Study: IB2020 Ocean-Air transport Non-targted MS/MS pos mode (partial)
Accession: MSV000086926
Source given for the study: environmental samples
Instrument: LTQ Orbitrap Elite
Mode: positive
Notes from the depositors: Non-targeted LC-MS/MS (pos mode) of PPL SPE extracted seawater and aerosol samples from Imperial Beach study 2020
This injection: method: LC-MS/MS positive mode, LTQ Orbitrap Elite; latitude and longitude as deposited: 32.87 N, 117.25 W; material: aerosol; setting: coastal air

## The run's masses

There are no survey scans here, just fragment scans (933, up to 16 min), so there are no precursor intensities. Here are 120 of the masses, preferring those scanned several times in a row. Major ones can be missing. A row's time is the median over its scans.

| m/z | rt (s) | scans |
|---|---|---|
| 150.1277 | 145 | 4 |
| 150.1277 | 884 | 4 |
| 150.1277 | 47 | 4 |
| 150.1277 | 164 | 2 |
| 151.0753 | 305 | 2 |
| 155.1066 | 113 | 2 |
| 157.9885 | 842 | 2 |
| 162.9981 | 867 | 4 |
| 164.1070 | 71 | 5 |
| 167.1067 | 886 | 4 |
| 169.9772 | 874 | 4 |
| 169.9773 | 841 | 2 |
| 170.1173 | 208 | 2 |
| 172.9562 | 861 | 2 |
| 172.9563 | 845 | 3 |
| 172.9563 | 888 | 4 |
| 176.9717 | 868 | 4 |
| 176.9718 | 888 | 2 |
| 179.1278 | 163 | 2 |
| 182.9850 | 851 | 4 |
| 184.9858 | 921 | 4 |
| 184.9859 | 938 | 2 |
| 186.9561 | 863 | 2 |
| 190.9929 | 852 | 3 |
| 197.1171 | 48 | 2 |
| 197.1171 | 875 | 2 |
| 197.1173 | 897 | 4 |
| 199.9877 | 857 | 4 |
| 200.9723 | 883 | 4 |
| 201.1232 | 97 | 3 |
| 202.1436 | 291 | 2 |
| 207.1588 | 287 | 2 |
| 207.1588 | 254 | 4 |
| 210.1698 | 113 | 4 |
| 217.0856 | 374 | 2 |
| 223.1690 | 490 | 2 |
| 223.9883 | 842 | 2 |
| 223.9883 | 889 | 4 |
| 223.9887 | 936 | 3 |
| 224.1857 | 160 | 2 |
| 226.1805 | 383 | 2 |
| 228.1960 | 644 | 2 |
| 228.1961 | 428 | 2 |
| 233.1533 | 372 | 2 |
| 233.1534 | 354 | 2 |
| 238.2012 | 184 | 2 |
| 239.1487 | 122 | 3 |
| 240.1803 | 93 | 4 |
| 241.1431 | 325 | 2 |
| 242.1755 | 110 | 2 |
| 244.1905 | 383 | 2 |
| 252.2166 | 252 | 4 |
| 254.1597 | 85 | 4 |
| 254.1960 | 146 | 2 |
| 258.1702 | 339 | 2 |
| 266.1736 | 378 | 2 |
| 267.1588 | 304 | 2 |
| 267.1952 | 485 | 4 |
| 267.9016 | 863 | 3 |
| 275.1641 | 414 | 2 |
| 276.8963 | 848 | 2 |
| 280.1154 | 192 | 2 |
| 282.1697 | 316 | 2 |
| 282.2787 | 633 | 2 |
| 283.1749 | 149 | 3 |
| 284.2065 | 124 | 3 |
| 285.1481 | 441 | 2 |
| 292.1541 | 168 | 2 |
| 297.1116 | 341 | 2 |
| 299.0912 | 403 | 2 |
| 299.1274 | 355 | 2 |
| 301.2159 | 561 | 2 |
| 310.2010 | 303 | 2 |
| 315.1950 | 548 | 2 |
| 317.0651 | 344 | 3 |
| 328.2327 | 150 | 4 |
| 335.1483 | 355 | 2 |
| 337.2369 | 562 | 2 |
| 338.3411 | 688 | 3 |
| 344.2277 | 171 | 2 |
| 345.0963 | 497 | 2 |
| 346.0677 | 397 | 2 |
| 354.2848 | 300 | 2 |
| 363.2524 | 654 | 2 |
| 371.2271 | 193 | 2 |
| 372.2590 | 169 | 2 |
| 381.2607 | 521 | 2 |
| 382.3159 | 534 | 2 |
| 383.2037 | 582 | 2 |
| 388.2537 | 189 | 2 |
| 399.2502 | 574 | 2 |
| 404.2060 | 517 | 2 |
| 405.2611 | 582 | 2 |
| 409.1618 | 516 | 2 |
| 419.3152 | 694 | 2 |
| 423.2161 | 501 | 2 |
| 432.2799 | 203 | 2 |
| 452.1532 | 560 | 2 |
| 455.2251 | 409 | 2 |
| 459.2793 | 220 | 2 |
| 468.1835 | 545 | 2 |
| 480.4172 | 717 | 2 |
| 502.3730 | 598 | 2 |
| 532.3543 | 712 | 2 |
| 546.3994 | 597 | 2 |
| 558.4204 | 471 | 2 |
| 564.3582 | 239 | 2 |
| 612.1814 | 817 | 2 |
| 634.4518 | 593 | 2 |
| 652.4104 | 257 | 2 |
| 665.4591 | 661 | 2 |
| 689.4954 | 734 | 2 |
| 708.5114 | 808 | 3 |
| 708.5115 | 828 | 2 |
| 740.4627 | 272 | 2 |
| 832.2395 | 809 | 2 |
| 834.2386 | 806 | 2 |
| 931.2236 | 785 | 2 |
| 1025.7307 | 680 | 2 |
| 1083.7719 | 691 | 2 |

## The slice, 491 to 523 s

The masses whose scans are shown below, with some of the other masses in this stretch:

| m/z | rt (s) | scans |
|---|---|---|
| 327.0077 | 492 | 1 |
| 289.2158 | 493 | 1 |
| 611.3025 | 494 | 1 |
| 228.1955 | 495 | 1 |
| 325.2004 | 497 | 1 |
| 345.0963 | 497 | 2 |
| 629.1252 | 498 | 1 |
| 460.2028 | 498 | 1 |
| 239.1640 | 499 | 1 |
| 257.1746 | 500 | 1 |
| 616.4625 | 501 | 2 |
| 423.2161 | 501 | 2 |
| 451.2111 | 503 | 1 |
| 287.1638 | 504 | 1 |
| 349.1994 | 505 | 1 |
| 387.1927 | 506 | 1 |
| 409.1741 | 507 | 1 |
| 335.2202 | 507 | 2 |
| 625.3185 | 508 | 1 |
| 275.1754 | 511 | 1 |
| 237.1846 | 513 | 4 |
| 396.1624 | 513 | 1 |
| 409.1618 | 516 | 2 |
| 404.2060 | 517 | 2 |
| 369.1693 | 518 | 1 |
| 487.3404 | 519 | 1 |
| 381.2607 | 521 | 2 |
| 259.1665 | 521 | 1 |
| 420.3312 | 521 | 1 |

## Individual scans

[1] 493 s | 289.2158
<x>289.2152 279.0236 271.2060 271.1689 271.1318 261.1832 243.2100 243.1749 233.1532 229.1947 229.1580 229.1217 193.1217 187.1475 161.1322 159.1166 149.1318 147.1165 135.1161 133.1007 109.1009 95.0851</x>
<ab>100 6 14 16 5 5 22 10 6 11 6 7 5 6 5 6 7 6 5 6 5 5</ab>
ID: The ion is C19H29O2+. Confidence 1.00.
Fragment ions:
- 95.0851 = C7H11+
- 109.1009 = C8H13+
- 133.1007 = C10H13+
- 135.1161 = C10H15+
- 147.1165 = C11H15+
- 149.1318 = C11H17+
- 159.1166 = C12H15+
- 161.1322 = C12H17+
- 187.1475 = C14H19+
- 193.1217 = C12H17O2+ (loss of C7H12)
- 229.1580 = C16H21O+ (loss of C3H8O)
- 229.1947 = C17H25+ (loss of C2H4O2)
- 233.1532 = C15H21O2+ (loss of C4H8)
- 243.1749 = C17H23O+ (loss of C2H6O)
- 243.2100 = C18H27+ (loss of CH2O2)
- 271.2060 = C19H27O+ (loss of H2O)
- 289.2152 = precursor

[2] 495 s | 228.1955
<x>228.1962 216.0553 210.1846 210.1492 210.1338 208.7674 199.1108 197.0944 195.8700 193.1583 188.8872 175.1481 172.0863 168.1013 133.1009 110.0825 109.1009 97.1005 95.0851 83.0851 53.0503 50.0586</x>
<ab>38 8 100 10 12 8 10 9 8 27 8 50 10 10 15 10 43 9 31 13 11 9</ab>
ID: Ion C13H26NO2+, likely [M+H]+ of C13H25NO2; structure open. Confidence 0.80.
Possible structures for C13H25NO2 [M+H]+ (probability):
- 0.45 13-aminotridec-8-enoic acid, NCCCCC=CCCCCCCC(=O)O
- 0.55 not listed
Fragment ions:
- 83.0851 = C6H11+
- 95.0851 = C7H11+
- 97.1005 = C7H13+
- 109.1009 = C8H13+
- 133.1009 = C10H13+
- 175.1481 = C13H19+ (loss of 2 H2O + NH3)
- 193.1583 = C13H21O+ (loss of H2O + NH3)
- 210.1846 = C13H24NO+ (loss of H2O)
- 228.1962 = precursor

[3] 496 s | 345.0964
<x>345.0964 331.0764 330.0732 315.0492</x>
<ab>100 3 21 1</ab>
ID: [M+H]+ of C18H16O7; a weak lead is Eupatilin, COc1ccc(-c2cc(=O)c3c(O)c(OC)c(O)cc3o2)cc1OC or something close to it. Confidence 0.57.
Fragment ions:
- 330.0732 = C17H14O7+•
- 345.0964 = precursor

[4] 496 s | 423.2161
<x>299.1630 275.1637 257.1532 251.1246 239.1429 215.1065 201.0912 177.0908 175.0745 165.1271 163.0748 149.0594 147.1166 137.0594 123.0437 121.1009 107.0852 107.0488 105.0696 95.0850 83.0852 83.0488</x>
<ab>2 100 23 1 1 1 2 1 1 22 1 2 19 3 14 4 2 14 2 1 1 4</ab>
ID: Best ion formula, uncertain: C26H31O5+. Confidence 0.63.
Fragment ions:
- 83.0488 = C5H7O+
- 107.0488 = C7H7O+
- 121.1009 = C9H13+
- 123.0437 = C7H7O2+
- 147.1166 = C11H15+
- 165.1271 = C11H17O+
- 257.1532 = C17H21O2+
- 275.1637 = C17H23O3+

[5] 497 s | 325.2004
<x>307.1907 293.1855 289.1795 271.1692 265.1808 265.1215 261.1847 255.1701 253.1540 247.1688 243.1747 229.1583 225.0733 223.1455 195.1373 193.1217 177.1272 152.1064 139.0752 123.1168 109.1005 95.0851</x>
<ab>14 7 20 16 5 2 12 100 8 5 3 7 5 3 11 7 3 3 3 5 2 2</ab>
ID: Precursor loses H2O to 307.1907, 2 H2O to 289.1795, 3 H2O to 271.1692, CH2O2 + H2O to 261.1847.

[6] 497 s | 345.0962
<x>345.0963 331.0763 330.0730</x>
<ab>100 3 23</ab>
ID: [M+H]+ of C18H16O7; a weak lead is Eupatilin, COc1ccc(-c2cc(=O)c3c(O)c(OC)c(O)cc3o2)cc1OC or something close to it. Confidence 0.57.
Fragment ions:
- 330.0730 = C17H14O7+•
- 345.0963 = precursor

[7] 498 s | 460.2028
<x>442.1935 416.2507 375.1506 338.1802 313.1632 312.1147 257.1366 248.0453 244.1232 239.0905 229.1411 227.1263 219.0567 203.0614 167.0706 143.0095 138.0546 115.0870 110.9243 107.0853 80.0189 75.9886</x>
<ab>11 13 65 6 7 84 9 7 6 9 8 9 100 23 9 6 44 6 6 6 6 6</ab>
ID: Small ions: 138.0546 C7H8NO2+, 107.0853 C8H11+.

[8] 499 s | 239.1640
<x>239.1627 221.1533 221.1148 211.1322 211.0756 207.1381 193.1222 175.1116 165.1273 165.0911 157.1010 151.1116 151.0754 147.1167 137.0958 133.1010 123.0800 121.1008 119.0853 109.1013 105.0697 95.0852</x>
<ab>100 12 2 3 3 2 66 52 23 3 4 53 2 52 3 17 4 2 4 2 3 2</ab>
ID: Level 3: related to the [M+H]+ ion of Methyl jasmonate, CCC=CCC1C(=O)CCC1CC(=O)OC, with +CH2 (+14.0157 Da). 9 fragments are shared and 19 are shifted. That gives C14H22O3 ([M+H]+). Likely change: one more CH2 (methylated form or homolog). The formula is firmer than the structure.
Fragment ions:
- 95.0852 = C7H11+
- 105.0697 = C8H9+
- 109.1013 = C8H13+
- 119.0853 = C9H11+
- 121.1008 = C9H13+
- 123.0800 = C8H11O+
- 133.1010 = C10H13+
- 137.0958 = C9H13O+
- 147.1167 = C11H15+ (loss of C3H8O3)
- 151.0754 = C9H11O2+ (loss of C5H12O)
- 151.1116 = C10H15O+ (loss of C4H8O2)
- 165.0911 = C10H13O2+ (loss of C4H10O)
- 165.1273 = C11H17O+ (loss of C3H6O2)
- 175.1116 = C12H15O+
- 193.1222 = C12H17O2+ (loss of C2H6O)
- 207.1381 = C13H19O2+ (loss of CH4O)
- 221.1533 = C14H21O2+ (loss of H2O)
- 239.1627 = precursor

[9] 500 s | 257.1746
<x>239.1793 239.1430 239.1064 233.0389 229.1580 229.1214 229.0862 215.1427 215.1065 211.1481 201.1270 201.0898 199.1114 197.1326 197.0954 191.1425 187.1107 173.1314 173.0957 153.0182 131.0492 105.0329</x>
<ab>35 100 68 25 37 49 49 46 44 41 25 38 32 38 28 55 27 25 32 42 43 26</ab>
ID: The ion is C14H25O4+. Another ion of the same compound would help confirm this.

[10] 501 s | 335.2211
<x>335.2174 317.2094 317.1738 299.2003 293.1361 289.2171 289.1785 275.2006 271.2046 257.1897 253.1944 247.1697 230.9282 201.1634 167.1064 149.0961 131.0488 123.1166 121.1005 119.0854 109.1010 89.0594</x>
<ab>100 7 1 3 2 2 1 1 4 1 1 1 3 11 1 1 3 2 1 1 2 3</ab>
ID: Precursor loses H2O to 317.2094, 2 H2O to 299.2003, C2H4O2 to 275.2006, CH2O2 + H2O to 271.2046. Small ions: 167.1064 C10H15O2+, 149.0961 C10H13O+, 123.1166 C9H15+, 121.1005 C9H13+, 119.0854 C9H11+, 109.1010 C8H13+, 89.0594 C4H9O2+. Commonly read as 89.0594 (polyethylene glycol unit), though other structures fit.

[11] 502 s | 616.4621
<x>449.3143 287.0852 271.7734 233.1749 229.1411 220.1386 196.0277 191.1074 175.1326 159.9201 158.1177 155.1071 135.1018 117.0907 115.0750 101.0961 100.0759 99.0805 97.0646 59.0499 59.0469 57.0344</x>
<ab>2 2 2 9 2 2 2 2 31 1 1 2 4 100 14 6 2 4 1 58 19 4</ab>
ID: [M+NH4]+ of C30H62O11; best candidate, uncertain: PPG (10), CC(O)COC(C)COC(C)COC(C)COC(C)COC(C)COC(C)COC(C)COC(C)COC(C)CO. Confidence 0.65.
Possible structures for C30H62O11 [M+NH4]+ (probability):
- 0.65 PPG (10), CC(O)COC(C)COC(C)COC(C)COC(C)COC(C)COC(C)COC(C)COC(C)COC(C)CO
- 0.07 CC(O)COC(C)COC(C)COC(C)COC(C)COCC(C)OCC(C)OCC(C)OCC(C)OCC(C)O
- 0.28 not listed
Fragment ions:
- 59.0499 = C3H7O+
- 99.0805 = C6H11O+
- 101.0961 = C6H13O+
- 115.0750 = C6H11O2+
- 117.0907 = C6H13O2+
- 135.1018 = C6H15O3+
- 175.1326 = C9H19O3+
- 233.1749 = C12H25O4+

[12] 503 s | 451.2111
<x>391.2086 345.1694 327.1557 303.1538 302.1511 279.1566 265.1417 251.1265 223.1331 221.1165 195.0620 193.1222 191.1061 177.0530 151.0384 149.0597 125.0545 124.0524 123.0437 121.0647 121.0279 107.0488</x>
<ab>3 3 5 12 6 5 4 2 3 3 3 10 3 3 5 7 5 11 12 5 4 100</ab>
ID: Small ions: 123.0437 C7H7O2+, 107.0488 C7H7O+.

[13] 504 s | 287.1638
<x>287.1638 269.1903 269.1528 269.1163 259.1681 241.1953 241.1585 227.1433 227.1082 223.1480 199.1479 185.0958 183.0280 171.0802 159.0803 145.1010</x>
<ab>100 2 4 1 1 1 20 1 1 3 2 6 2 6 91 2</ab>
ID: The ion is C18H23O3+. Confidence 1.00.
Fragment ions:
- 159.0803 = C11H11O+
- 171.0802 = C12H11O+
- 185.0958 = C13H13O+
- 241.1585 = C17H21O+ (loss of CH2O2)
- 269.1528 = C18H21O2+ (loss of H2O)
- 287.1638 = precursor

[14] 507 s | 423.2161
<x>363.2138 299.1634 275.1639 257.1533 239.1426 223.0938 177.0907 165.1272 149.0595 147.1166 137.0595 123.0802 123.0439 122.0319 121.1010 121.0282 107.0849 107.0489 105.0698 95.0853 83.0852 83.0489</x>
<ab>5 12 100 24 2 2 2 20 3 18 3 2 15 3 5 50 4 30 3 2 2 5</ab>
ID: Best ion formula, uncertain: C26H31O5+. Confidence 0.63.
Fragment ions:
- 83.0489 = C5H7O+
- 107.0489 = C7H7O+
- 121.0282 = C7H5O2+
- 121.1010 = C9H13+
- 123.0439 = C7H7O2+
- 147.1166 = C11H15+
- 165.1272 = C11H17O+
- 257.1533 = C17H21O2+
- 275.1639 = C17H23O3+
- 299.1634 = C19H23O3+

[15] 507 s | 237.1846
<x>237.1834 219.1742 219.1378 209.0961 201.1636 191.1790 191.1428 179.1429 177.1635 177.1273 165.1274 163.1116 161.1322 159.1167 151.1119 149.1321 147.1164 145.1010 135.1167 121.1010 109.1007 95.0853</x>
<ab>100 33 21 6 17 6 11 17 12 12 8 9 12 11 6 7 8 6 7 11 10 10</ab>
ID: Ion C15H25O2+, likely [M+H]+ of C15H24O2; structure open. Confidence 0.82.
Fragment ions:
- 95.0853 = C7H11+
- 109.1007 = C8H13+
- 121.1010 = C9H13+
- 135.1167 = C10H15+
- 147.1164 = C11H15+ (loss of C4H10O2)
- 149.1321 = C11H17+ (loss of C4H8O2)
- 151.1119 = C10H15O+ (loss of C5H10O)
- 159.1167 = C12H15+
- 161.1322 = C12H17+ (loss of C3H8O2)
- 163.1116 = C11H15O+ (loss of C4H10O)
- 165.1274 = C11H17O+ (loss of C4H8O)
- 177.1273 = C12H17O+ (loss of C3H8O)
- 177.1635 = C13H21+ (loss of C2H4O2)
- 179.1429 = C12H19O+ (loss of C3H6O)
- 191.1428 = C13H19O+ (loss of C2H6O)
- 191.1790 = C14H23+ (loss of CH2O2)
- 201.1636 = C15H21+ (loss of 2 H2O)
- 219.1742 = C15H23O+ (loss of H2O)
- 237.1834 = precursor

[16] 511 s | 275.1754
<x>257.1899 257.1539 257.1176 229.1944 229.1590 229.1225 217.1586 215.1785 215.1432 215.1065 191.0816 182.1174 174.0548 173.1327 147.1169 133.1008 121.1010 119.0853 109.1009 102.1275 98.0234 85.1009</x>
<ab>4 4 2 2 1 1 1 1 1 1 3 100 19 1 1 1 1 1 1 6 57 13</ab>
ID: Ion C16H23N2O2+, likely [M+H]+ of C16H22N2O2; structure open. Confidence 0.97.
Fragment ions:
- 85.1009 = C6H13+
- 98.0234 = C4H4NO2+
- 102.1275 = C6H16N+
- 174.0548 = C10H8NO2+
- 182.1174 = C10H16NO2+ (loss of C6H7N)

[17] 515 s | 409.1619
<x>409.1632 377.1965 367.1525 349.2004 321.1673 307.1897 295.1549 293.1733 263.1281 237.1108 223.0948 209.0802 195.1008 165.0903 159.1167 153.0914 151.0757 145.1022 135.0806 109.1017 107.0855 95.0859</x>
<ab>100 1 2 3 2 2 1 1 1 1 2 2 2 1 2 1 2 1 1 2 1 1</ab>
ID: Best ion formula, uncertain: C22H26NaO6+. Confidence 0.65.
Fragment ions:
- 95.0859 = C7H11+
- 107.0855 = C8H11+
- 109.1017 = C8H13+
- 135.0806 = C9H11O+
- 151.0757 = C9H11O2+
- 153.0914 = C9H13O2+
- 159.1167 = C12H15+
- 165.0903 = C10H13O2+
- 195.1008 = C11H15O3+
- 209.0802 = C11H13O4+
- 263.1281 = C15H19O4+
- 367.1525 = C22H23O5+
- 409.1632 = precursor

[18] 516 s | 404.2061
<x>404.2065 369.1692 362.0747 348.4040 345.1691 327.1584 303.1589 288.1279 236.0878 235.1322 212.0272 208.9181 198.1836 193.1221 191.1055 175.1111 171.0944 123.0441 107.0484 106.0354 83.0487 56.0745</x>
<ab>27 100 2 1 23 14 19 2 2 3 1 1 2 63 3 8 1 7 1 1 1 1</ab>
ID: Ion C22H30NO6+, likely [M+NH4]+ of C22H26O6; structure open. Confidence 0.99. Class: Dibenzylbutane lignans.
Possible structures for C22H26O6 [M+NH4]+ (probability):
- 0.08 CC(=O)Oc1ccc(CC(C)C(C)Cc2ccc(OC(C)=O)c(O)c2)cc1O (in silico)
- 0.04 CC(=O)Oc1cc(CC(C)C(C)Cc2ccc(O)c(OC(C)=O)c2)ccc1O (in silico)
- 0.88 not listed
Fragment ions:
- 123.0441 = C7H7O2+
- 175.1111 = C12H15O+
- 193.1221 = C12H17O2+
- 303.1589 = C18H23O4+
- 327.1584 = C20H23O4+ (loss of C2H7NO2)
- 345.1691 = C20H25O5+ (loss of C2H5NO)
- 369.1692 = C22H25O5+ (loss of H2O + NH3)
- 404.2065 = precursor

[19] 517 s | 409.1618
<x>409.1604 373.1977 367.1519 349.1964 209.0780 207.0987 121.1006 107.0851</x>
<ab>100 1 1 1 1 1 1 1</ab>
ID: Comes out with scan 18, and together they fit one molecule, C22H26O6, as [M+NH4]+ there and [M+Na]+ here. The ion is then C22H26NaO6+.
Fragment ions:
- 107.0851 = C8H11+
- 121.1006 = C9H13+
- 207.0987 = C10H16NaO3+
- 209.0780 = C9H14NaO4+
- 367.1519 = C20H24NaO5+ (loss of C2H2O)
- 409.1604 = precursor

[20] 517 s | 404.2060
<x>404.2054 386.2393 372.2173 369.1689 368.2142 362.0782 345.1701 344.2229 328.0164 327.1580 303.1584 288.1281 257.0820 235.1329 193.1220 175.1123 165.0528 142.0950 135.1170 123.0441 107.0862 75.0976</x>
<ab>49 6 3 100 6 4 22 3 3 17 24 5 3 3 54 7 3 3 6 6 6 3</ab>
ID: Ion C22H30NO6+, likely [M+NH4]+ of C22H26O6; structure open. Confidence 0.96.
Possible structures for C22H26O6 [M+NH4]+ (probability):
- 0.08 CC(=O)Oc1ccc(CC(C)C(C)Cc2ccc(OC(C)=O)c(O)c2)cc1O (in silico)
- 0.04 CC(=O)Oc1cc(CC(C)C(C)Cc2ccc(O)c(OC(C)=O)c2)ccc1O (in silico)
- 0.88 not listed
Fragment ions:
- 107.0862 = C8H11+
- 123.0441 = C7H7O2+
- 135.1170 = C10H15+
- 175.1123 = C12H15O+
- 193.1220 = C12H17O2+
- 303.1584 = C18H23O4+
- 327.1580 = C20H23O4+ (loss of C2H7NO2)
- 345.1701 = C20H25O5+ (loss of C2H5NO)
- 369.1689 = C22H25O5+ (loss of H2O + NH3)
- 404.2054 = precursor

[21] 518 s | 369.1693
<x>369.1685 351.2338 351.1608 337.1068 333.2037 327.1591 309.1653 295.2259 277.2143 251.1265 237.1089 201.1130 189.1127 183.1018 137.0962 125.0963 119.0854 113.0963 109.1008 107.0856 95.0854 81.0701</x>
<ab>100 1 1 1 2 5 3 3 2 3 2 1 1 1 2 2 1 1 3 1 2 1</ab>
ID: Best ion formula, uncertain: C22H25O5+. May be an in-source fragment. Confidence 0.80.
Fragment ions:
- 81.0701 = C6H9+
- 95.0854 = C7H11+
- 107.0856 = C8H11+
- 109.1008 = C8H13+
- 113.0963 = C7H13O+
- 119.0854 = C9H11+
- 125.0963 = C8H13O+
- 137.0962 = C9H13O+
- 183.1018 = C10H15O3+
- 189.1127 = C9H17O4+
- 251.1265 = C14H19O4+
- 327.1591 = C20H23O4+ (loss of C2H2O)
- 369.1685 = precursor

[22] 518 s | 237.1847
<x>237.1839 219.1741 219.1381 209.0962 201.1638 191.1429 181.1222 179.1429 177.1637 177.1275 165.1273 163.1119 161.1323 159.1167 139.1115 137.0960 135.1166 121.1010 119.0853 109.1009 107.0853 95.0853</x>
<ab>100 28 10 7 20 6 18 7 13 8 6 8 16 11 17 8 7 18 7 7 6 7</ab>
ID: The ion is C15H25O2+. Confidence 1.00.
Fragment ions:
- 95.0853 = C7H11+
- 107.0853 = C8H11+
- 109.1009 = C8H13+
- 119.0853 = C9H11+
- 121.1010 = C9H13+
- 135.1166 = C10H15+
- 137.0960 = C9H13O+
- 139.1115 = C9H15O+ (loss of C6H10O)
- 159.1167 = C12H15+
- 161.1323 = C12H17+ (loss of C3H8O2)
- 163.1119 = C11H15O+ (loss of C4H10O)
- 165.1273 = C11H17O+ (loss of C4H8O)
- 177.1275 = C12H17O+ (loss of C3H8O)
- 177.1637 = C13H21+ (loss of C2H4O2)
- 179.1429 = C12H19O+ (loss of C3H6O)
- 181.1222 = C11H17O2+ (loss of C4H8)
- 191.1429 = C13H19O+ (loss of C2H6O)
- 201.1638 = C15H21+ (loss of 2 H2O)
- 219.1741 = C15H23O+ (loss of H2O)
- 237.1839 = precursor

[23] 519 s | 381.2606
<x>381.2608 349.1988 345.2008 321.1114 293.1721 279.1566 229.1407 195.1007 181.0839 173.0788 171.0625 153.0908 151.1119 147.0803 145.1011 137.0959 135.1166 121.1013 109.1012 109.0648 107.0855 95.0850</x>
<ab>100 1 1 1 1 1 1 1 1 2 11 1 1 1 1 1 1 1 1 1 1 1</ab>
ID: Best ion formula, uncertain: C20H38NaO5+. Confidence 0.57.
Fragment ions:
- 95.0850 = C7H11+
- 107.0855 = C8H11+
- 109.0648 = C7H9O+
- 109.1012 = C8H13+
- 121.1013 = C9H13+
- 135.1166 = C10H15+
- 137.0959 = C9H13O+
- 145.1011 = C11H13+
- 147.0803 = C10H11O+
- 151.1119 = C10H15O+
- 153.0908 = C9H13O2+
- 171.0625 = C6H12NaO4+
- 173.0788 = C6H14NaO4+
- 181.0839 = C8H14NaO3+
- 195.1007 = C11H15O3+
- 229.1407 = C10H22NaO4+
- 279.1566 = C14H24NaO4+
- 293.1721 = C15H26NaO4+ (loss of C5H12O)
- 381.2608 = precursor

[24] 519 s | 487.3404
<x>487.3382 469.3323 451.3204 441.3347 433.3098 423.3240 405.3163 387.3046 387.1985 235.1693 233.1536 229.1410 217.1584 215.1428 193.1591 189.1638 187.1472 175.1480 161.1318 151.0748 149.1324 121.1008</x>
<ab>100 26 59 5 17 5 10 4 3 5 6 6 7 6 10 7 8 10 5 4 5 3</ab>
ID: Precursor loses 2 H2O to 451.3204, 3 H2O to 433.3098. Small ions: 161.1318 C12H17+, 149.1324 C11H17+, 121.1008 C9H13+.

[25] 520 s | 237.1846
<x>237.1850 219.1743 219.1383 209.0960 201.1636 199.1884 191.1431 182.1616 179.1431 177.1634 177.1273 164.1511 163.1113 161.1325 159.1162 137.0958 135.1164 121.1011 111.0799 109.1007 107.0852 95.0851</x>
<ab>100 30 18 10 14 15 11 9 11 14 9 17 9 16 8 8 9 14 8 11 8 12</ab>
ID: Ion C15H25O2+, likely [M+H]+ of C15H24O2; structure open. Confidence 0.89.
Fragment ions:
- 95.0851 = C7H11+
- 107.0852 = C8H11+
- 109.1007 = C8H13+
- 111.0799 = C7H11O+
- 121.1011 = C9H13+
- 135.1164 = C10H15+
- 137.0958 = C9H13O+
- 159.1162 = C12H15+
- 161.1325 = C12H17+ (loss of C3H8O2)
- 163.1113 = C11H15O+ (loss of C4H10O)
- 177.1273 = C12H17O+ (loss of C3H8O)
- 177.1634 = C13H21+ (loss of C2H4O2)
- 179.1431 = C12H19O+ (loss of C3H6O)
- 191.1431 = C13H19O+ (loss of C2H6O)
- 201.1636 = C15H21+ (loss of 2 H2O)
- 219.1743 = C15H23O+ (loss of H2O)
- 237.1850 = precursor

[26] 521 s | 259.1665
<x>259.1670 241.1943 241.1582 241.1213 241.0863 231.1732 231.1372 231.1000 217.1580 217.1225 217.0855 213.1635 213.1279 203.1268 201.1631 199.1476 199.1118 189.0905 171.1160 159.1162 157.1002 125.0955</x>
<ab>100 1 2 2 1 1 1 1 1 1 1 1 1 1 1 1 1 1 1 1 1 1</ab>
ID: The ion is C15H24NaO2+. Another ion of the same compound would help confirm this.

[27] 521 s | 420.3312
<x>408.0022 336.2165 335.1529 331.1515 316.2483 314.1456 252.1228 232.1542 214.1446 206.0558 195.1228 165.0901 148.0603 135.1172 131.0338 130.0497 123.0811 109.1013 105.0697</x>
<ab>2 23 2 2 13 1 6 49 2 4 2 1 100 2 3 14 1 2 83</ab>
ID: Best ion formula, uncertain: C22H46NO6+. Another ion of the same compound would help confirm this. Confidence 0.67.
Fragment ions:
- 105.0697 = C8H9+
- 232.1542 = C11H22NO4+
- 316.2483 = C17H34NO4+

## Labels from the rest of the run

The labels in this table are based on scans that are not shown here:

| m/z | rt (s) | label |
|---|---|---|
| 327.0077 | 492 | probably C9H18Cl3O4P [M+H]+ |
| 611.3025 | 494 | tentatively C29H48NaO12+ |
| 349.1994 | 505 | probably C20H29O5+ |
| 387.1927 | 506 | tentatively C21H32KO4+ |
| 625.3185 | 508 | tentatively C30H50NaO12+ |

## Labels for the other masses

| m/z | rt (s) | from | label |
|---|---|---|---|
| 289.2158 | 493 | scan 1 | C19H29O2+ |
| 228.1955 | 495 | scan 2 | probably C13H25NO2 [M+H]+ |
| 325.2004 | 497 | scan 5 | unassigned |
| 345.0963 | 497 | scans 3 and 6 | tentatively Eupatilin or an isomer, C18H16O7 [M+H]+ |
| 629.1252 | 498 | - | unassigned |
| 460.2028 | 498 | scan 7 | unassigned |
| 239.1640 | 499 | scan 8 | probably C14H22O3 [M+H]+ |
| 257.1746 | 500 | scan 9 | probably C14H25O4+ |
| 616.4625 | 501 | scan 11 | tentatively PPG (10), C30H62O11 [M+NH4]+, usually a lab contaminant |
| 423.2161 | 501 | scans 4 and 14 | tentatively C26H31O5+ |
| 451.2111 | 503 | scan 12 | unassigned |
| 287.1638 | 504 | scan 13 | C18H23O3+ |
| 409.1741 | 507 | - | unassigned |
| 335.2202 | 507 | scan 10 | unassigned |
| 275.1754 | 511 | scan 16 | probably C16H22N2O2 [M+H]+ |
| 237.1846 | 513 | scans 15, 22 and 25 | probably C15H24O2 [M+H]+ |
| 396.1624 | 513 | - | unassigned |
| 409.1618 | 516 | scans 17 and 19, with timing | probably [M+Na]+ of the molecule that gives 404.2060 (C22H26O6) |
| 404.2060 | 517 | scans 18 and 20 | probably C22H26O6 [M+NH4]+ |
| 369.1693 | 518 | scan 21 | tentatively C22H25O5+ |
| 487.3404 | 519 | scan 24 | unassigned |
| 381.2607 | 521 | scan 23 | tentatively C20H38NaO5+ |
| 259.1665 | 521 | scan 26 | probably C15H24NaO2+ |
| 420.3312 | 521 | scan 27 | tentatively C22H46NO6+ |

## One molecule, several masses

- At 517 s, 2 masses probably come from one molecule, C22H26O6: 404.2060 [M+NH4]+ and 409.1618 [M+Na]+.